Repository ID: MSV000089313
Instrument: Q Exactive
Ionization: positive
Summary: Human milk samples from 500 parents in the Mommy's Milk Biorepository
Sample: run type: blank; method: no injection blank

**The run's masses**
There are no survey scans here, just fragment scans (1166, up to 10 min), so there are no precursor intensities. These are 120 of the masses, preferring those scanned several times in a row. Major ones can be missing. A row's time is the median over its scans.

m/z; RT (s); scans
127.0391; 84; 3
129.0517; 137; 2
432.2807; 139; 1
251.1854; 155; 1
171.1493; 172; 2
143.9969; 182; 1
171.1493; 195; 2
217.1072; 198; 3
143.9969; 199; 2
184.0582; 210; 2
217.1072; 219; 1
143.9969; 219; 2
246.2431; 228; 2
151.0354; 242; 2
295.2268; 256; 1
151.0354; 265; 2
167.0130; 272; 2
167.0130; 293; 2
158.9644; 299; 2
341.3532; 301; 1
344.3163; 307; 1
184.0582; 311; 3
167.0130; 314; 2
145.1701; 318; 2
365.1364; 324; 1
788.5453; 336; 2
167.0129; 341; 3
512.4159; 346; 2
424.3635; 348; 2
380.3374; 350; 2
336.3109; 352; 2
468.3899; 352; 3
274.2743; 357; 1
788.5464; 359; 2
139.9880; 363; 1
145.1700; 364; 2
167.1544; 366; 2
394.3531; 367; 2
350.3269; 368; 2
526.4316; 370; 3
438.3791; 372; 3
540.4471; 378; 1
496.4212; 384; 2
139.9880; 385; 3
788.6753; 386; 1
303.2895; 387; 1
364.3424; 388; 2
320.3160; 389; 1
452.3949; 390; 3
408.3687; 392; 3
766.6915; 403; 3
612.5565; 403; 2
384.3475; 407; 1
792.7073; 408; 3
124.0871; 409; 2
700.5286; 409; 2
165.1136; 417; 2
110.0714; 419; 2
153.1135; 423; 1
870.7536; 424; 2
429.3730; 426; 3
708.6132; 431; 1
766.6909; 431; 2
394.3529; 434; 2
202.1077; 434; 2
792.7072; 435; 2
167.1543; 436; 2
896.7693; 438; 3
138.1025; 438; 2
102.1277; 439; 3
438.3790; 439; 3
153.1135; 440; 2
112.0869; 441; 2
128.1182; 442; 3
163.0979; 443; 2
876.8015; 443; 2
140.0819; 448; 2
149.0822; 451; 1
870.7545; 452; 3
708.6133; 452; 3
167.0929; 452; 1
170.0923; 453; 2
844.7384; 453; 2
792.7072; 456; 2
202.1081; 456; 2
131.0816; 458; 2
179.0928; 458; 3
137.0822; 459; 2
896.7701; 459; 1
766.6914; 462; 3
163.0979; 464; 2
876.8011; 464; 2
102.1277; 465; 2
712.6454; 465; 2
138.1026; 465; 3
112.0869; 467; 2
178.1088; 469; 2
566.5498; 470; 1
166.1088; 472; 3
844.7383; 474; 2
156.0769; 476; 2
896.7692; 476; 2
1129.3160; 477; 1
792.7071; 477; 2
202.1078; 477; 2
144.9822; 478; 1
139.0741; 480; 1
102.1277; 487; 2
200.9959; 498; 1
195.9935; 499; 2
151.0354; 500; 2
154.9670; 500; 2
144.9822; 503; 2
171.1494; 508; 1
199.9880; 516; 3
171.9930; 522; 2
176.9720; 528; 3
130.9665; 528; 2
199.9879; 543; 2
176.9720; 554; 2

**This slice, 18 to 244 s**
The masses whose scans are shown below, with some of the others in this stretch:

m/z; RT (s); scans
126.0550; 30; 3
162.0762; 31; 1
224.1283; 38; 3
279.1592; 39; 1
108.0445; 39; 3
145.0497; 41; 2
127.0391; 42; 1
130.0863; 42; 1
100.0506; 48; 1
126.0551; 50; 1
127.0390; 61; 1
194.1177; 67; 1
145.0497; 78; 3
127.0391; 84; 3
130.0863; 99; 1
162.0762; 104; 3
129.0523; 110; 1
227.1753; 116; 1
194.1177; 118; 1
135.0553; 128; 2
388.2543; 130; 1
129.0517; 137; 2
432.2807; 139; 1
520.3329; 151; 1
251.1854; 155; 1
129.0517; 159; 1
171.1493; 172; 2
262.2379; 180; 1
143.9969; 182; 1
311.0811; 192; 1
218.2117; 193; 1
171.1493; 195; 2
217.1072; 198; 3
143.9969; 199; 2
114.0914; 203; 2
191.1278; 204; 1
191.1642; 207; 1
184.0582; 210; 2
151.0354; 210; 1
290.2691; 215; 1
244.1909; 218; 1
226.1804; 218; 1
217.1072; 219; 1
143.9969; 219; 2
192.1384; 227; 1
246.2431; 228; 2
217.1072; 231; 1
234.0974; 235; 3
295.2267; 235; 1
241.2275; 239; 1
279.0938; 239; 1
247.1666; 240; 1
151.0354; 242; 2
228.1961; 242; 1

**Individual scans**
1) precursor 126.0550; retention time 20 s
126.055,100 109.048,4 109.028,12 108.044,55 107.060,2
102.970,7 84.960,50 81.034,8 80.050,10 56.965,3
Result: Ion C6H8NO2+, likely [M+H]+ of C6H7NO2; structure open.
Ranked candidates for C6H7NO2 [M+H]+:
  6% 4-aminobenzene-1,3-diol, Nc1ccc(O)cc1O
  6% 4-Aminocatechol, Nc1ccc(O)c(O)c1
  6% 3-aminobenzene-1,2-diol, Nc1cccc(O)c1O
  5% 2-aminobenzene-1,3-diol, Nc1c(O)cccc1O
  4% aminohydroquinone, Nc1cc(O)ccc1O
  73% not listed
Peak assignments:
  m/z 80.050 C5H6N+
  m/z 81.034 C5H5O+
  m/z 108.044 C6H6NO+
  m/z 109.028 C6H5O2+
  m/z 126.055 C6H8NO2+ (precursor)

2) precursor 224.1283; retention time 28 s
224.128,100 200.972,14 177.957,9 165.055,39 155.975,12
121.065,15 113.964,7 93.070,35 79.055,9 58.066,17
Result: Composition C12H18NO3+; not identified further.
Peak assignments:
  m/z 58.066 C3H8N+
  m/z 79.055 C6H7+
  m/z 93.070 C7H9+
  m/z 121.065 C8H9O+
  m/z 165.055 C9H9O3+
  m/z 224.128 C12H18NO3+ (precursor)

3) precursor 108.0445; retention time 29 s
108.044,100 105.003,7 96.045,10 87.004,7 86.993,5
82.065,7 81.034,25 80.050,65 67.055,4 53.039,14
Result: Composition C6H6NO+; not identified further.
Ranked candidates:
  18% 3-amino-4-hydroxycyclohexa-2,5-dien-1-one, NC1=CC(=O)C=CC1O as [M+H-H2O]+
  5% Pyridine-3-carbaldehyde, O=Cc1cccnc1 as [M+H]+
  77% not listed
Peak assignments:
  m/z 53.039 C4H5+
  m/z 80.050 C5H6N+
  m/z 81.034 C5H5O+
  m/z 108.044 C6H6NO+ (precursor)

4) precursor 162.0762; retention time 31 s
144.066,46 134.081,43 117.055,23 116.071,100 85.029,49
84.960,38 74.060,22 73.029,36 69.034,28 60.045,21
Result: Composition C6H12NO4+; not identified further.
Peak assignments:
  m/z 60.045 C2H6NO+
  m/z 69.034 C4H5O+
  m/z 73.029 C3H5O2+
  m/z 74.060 C3H8NO+
  m/z 85.029 C4H5O2+
  m/z 116.071 C5H10NO2+
  m/z 117.055 C5H9O3+
  m/z 134.081 C5H12NO3+
  m/z 144.066 C6H10NO3+

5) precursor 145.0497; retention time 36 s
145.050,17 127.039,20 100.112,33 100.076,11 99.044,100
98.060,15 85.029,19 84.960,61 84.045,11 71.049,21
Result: Composition C6H9O4+; not identified further.
Peak assignments:
  m/z 71.049 C4H7O+
  m/z 85.029 C4H5O2+
  m/z 99.044 C5H7O2+
  m/z 127.039 C6H7O3+
  m/z 145.050 C6H9O4+ (precursor)

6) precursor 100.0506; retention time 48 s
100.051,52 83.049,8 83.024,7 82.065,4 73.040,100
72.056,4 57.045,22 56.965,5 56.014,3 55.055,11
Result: Ion C3H6N3O+, likely [M+H]+ of C3H5N3O; structure open.
Ranked candidates for C3H5N3O [M+H]+:
  13% cyanomethylurea, N#CCNC(N)=O
  7% 5-amino-1H-imidazol-4-ol, Nc1[nH]cnc1O
  6% N=C1OC(=N)C1N (in silico)
  5% 4-amino-1,3-dihydroimidazol-2-one, Nc1c[nH]c(=O)[nH]1
  5% 2,5-dihydro-1H-1,3,5-triazin-6-one, O=C1NC=NCN1
  64% not listed
Peak assignments:
  m/z 57.045 C2H5N2+
  m/z 73.040 C2H5N2O+
  m/z 83.024 C3H3N2O+
  m/z 100.051 C3H6N3O+ (precursor)

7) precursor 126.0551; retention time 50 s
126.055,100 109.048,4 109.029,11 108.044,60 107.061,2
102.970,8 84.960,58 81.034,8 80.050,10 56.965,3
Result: Ion C6H8NO2+, likely [M+H]+ of C6H7NO2; structure open. Class: Phenols.
Ranked candidates for C6H7NO2 [M+H]+:
  11% 4-aminobenzene-1,3-diol, Nc1ccc(O)cc1O
  11% 4-Aminocatechol, Nc1ccc(O)c(O)c1
  7% 3-aminobenzene-1,2-diol, Nc1cccc(O)c1O
  5% 2-aminobenzene-1,3-diol, Nc1c(O)cccc1O
  4% aminohydroquinone, Nc1cc(O)ccc1O
  62% not listed
Peak assignments:
  m/z 80.050 C5H6N+
  m/z 81.034 C5H5O+
  m/z 108.044 C6H6NO+
  m/z 109.029 C6H5O2+
  m/z 126.055 C6H8NO2+ (precursor)

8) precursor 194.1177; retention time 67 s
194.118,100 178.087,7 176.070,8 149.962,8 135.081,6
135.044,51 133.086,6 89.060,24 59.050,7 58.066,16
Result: Composition C11H16NO2+; not identified further.
Ranked candidates:
  21% (3-carboxyphenyl)methyl-trimethylazanium, C[N+](C)(C)Cc1cccc(C(=O)O)c1 as [M]+
  15% (4-carboxyphenyl)methyl-trimethylazanium, C[N+](C)(C)Cc1ccc(C(=O)O)cc1 as [M]+
  8% 1,3-Benzodioxolylbutanamine, CCC(N)Cc1ccc2c(c1)OCO2 as [M+H]+
  3% C[N+](C)(C)Cc1ccc2c(c1)OCO2 as [M]+ (in silico)
  53% not listed
Peak assignments:
  m/z 58.066 C3H8N+
  m/z 59.050 C3H7O+
  m/z 135.044 C8H7O2+
  m/z 135.081 C9H11O+
  m/z 178.087 C10H12NO2+
  m/z 194.118 C11H16NO2+ (precursor)

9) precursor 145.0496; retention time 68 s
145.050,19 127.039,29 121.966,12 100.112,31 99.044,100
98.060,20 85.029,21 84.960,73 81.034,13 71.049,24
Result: Composition C6H9O4+; not identified further.
Peak assignments:
  m/z 71.049 C4H7O+
  m/z 81.034 C5H5O+
  m/z 85.029 C4H5O2+
  m/z 99.044 C5H7O2+
  m/z 127.039 C6H7O3+
  m/z 145.050 C6H9O4+ (precursor)

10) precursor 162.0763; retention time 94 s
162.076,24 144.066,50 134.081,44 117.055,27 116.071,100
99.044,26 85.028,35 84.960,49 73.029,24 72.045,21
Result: Composition C6H12NO4+; not identified further.
Peak assignments:
  m/z 72.045 C3H6NO+
  m/z 73.029 C3H5O2+
  m/z 85.028 C4H5O2+
  m/z 99.044 C5H7O2+
  m/z 116.071 C5H10NO2+
  m/z 117.055 C5H9O3+
  m/z 134.081 C5H12NO3+
  m/z 144.066 C6H10NO3+
  m/z 162.076 C6H12NO4+ (precursor)

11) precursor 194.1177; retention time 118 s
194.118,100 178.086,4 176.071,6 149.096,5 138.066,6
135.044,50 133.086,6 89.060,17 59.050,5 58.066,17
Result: Ion C11H16NO2+, likely [M+H]+ of C11H15NO2; structure open.
Peak assignments:
  m/z 58.066 C3H8N+
  m/z 59.050 C3H7O+
  m/z 135.044 C8H7O2+
  m/z 149.096 C10H13O+
  m/z 178.086 C10H12NO2+
  m/z 194.118 C11H16NO2+ (precursor)

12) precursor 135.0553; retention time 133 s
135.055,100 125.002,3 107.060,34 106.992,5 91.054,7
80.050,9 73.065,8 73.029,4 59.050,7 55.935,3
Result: Composition C7H7N2O+; not identified further.
Peak assignments:
  m/z 80.050 C5H6N+
  m/z 107.060 C6H7N2+
  m/z 135.055 C7H7N2O+ (precursor)

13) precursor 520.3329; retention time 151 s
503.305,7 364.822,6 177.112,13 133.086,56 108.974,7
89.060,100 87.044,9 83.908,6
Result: [M+NH4]+ of undecaethylene glycol (C22H46O12); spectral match. OCCOCCOCCOCCOCCOCCOCCOCCOCCOCCOCCO.
Peak assignments:
  m/z 87.044 C4H7O2+
  m/z 89.060 C4H9O2+
  m/z 133.086 C6H13O3+
  m/z 177.112 C8H17O4+
  m/z 503.305 C22H47O12+

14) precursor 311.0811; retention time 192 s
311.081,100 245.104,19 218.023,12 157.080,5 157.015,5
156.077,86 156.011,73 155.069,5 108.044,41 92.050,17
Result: Level 2: Sulfadimethoxine | C12H14N4O4S | [M+H]+ | COc1cc(NS(=O)(=O)c2ccc(N)cc2)nc(OC)n1 The isomer Sulfadoxine (COc1ncnc(NS(=O)(=O)c2ccc(N)cc2)c1OC) fits about as well.
Peak assignments:
  m/z 92.050 C6H6N+
  m/z 108.044 C6H6NO+
  m/z 156.011 C6H6NO2S+
  m/z 156.077 C6H10N3O2+
  m/z 218.023 C6H8N3O4S+
  m/z 245.104 C12H13N4O2+
  m/z 311.081 C12H15N4O4S+ (precursor)

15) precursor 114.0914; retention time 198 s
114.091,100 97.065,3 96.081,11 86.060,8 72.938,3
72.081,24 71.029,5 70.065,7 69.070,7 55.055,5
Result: Composition C6H12NO+; not identified further.
Peak assignments:
  m/z 55.055 C4H7+
  m/z 69.070 C5H9+
  m/z 70.065 C4H8N+
  m/z 72.081 C4H10N+
  m/z 86.060 C4H8NO+
  m/z 96.081 C6H10N+
  m/z 97.065 C6H9O+
  m/z 114.091 C6H12NO+ (precursor)

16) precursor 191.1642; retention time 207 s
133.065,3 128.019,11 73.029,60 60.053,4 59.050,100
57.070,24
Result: Ion C10H23O3+, likely [M+H]+ of C10H22O3; structure open.
Ranked candidates for C10H22O3 [M+H]+:
  22% 1-(1-butoxypropan-2-yloxy)propan-2-ol, CCCCOCC(C)OCC(C)O
  6% 2-(2-butoxypropoxy)propan-1-ol, CCCCOC(C)COC(C)CO
  4% 3-(3-butoxypropoxy)propan-1-ol, CCCCOCCCOCCCO (in silico)
  68% not listed
Peak assignments:
  m/z 57.070 C4H9+
  m/z 59.050 C3H7O+
  m/z 73.029 C3H5O2+

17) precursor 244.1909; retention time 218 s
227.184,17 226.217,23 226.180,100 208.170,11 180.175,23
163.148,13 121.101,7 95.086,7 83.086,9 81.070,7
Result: Ion C13H26NO3+, likely [M+H]+ of C13H25NO3; structure open. Class: Fatty Acyls.
Ranked candidates for C13H25NO3 [M+H]+:
  7% 13-amino-13-oxotridecanoic acid, NC(=O)CCCCCCCCCCCC(=O)O (in silico)
  3% N-Undecanoylglycine, CCCCCCCCCCC(=O)NCC(=O)O
  90% not listed
Peak assignments:
  m/z 81.070 C6H9+
  m/z 83.086 C6H11+
  m/z 95.086 C7H11+
  m/z 121.101 C9H13+
  m/z 163.148 C12H19+
  m/z 180.175 C12H22N+
  m/z 208.170 C13H22NO+
  m/z 226.180 C13H24NO2+

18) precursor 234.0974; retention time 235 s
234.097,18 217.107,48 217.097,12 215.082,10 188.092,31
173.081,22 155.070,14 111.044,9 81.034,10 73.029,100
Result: Composition C9H16NO6+; not identified further.
Ranked candidates for C9H15NO6 [M+H]+:
  17% 2-[bis(2-formyloxyethyl)amino]ethyl formate, O=COCCN(CCOC=O)CCOC=O
  4% 2-[(1-carboxy-2-methylpropyl)amino]butanedioic acid, CC(C)C(NC(CC(=O)O)C(=O)O)C(=O)O
  3% 2-[[(1S)-1-carboxyethyl]amino]hexanedioic acid, CC(NC(CCCC(=O)O)C(=O)O)C(=O)O
  76% not listed
Peak assignments:
  m/z 73.029 C3H5O2+
  m/z 81.034 C5H5O+
  m/z 111.044 C6H7O2+
  m/z 155.070 C8H11O3+
  m/z 173.081 C8H13O4+
  m/z 188.092 C8H14NO4+
  m/z 234.097 C9H16NO6+ (precursor)

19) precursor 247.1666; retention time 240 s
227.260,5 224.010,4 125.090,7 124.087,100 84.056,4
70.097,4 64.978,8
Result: Composition C12H19N6+; not identified further.
Peak assignments:
  m/z 124.087 C6H10N3+

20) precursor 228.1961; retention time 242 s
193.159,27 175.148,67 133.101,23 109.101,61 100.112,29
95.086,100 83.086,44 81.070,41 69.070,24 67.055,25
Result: Composition C13H26NO2+; not identified further.
Peak assignments:
  m/z 67.055 C5H7+
  m/z 69.070 C5H9+
  m/z 81.070 C6H9+
  m/z 83.086 C6H11+
  m/z 95.086 C7H11+
  m/z 100.112 C6H14N+
  m/z 109.101 C8H13+
  m/z 133.101 C10H13+
  m/z 175.148 C13H19+
  m/z 193.159 C13H21O+

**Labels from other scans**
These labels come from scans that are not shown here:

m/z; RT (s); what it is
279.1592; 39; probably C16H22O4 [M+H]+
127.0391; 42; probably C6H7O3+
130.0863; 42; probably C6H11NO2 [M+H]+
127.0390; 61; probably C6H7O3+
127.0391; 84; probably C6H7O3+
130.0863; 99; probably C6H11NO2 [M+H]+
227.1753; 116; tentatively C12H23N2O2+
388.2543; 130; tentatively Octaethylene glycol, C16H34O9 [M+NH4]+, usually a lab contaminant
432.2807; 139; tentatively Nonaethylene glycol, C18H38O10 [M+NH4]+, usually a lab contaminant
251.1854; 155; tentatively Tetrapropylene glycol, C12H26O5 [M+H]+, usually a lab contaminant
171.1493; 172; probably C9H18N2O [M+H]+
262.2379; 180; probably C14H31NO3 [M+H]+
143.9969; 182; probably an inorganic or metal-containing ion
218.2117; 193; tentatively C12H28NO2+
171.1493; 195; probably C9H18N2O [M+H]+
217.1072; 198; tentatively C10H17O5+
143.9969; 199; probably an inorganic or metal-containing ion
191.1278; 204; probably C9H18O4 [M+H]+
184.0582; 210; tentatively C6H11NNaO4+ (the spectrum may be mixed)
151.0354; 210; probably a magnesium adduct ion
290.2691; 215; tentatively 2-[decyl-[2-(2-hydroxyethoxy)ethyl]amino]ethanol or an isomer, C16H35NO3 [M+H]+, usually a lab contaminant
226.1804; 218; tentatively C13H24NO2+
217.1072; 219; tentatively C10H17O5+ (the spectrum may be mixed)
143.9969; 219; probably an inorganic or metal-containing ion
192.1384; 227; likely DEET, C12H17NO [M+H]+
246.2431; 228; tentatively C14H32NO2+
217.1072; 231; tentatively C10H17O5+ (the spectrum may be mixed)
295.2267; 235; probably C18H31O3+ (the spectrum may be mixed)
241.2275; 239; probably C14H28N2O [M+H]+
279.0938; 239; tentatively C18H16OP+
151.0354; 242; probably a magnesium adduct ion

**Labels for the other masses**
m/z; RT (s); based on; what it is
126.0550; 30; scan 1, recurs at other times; probably C6H7NO2 [M+H]+ (perhaps background, or a peak's tail)
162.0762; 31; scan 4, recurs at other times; C6H12NO4+ (perhaps background, or a peak's tail)
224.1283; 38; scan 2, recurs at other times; C12H18NO3+ (perhaps background, or a peak's tail)
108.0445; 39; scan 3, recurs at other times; C6H6NO+ (perhaps background, or a peak's tail)
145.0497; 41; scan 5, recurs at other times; C6H9O4+ (perhaps background, or a peak's tail)
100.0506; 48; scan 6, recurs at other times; probably C3H5N3O [M+H]+ (perhaps background, or a peak's tail)
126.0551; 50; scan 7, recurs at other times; probably C6H7NO2 [M+H]+ (perhaps background, or a peak's tail)
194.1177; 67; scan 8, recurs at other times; C11H16NO2+ (perhaps background, or a peak's tail)
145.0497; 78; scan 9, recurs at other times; C6H9O4+ (perhaps background, or a peak's tail)
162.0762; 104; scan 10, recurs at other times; C6H12NO4+ (perhaps background, or a peak's tail)
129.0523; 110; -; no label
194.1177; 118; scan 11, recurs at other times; probably C11H15NO2 [M+H]+ (perhaps background, or a peak's tail)
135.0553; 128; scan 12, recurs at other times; C7H7N2O+ (perhaps background, or a peak's tail)
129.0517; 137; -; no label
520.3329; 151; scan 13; putatively undecaethylene glycol, C22H46O12 [M+NH4]+, usually a lab contaminant
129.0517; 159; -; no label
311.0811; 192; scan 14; putatively Sulfadimethoxine or an isomer, C12H14N4O4S [M+H]+, often an added standard
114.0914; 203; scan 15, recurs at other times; C6H12NO+ (perhaps background, or a peak's tail)
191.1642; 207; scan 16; probably C10H22O3 [M+H]+
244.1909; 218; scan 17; probably C13H25NO3 [M+H]+
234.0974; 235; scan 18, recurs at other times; C9H16NO6+ (perhaps background, or a peak's tail)
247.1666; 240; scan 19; C12H19N6+
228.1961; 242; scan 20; C13H26NO2+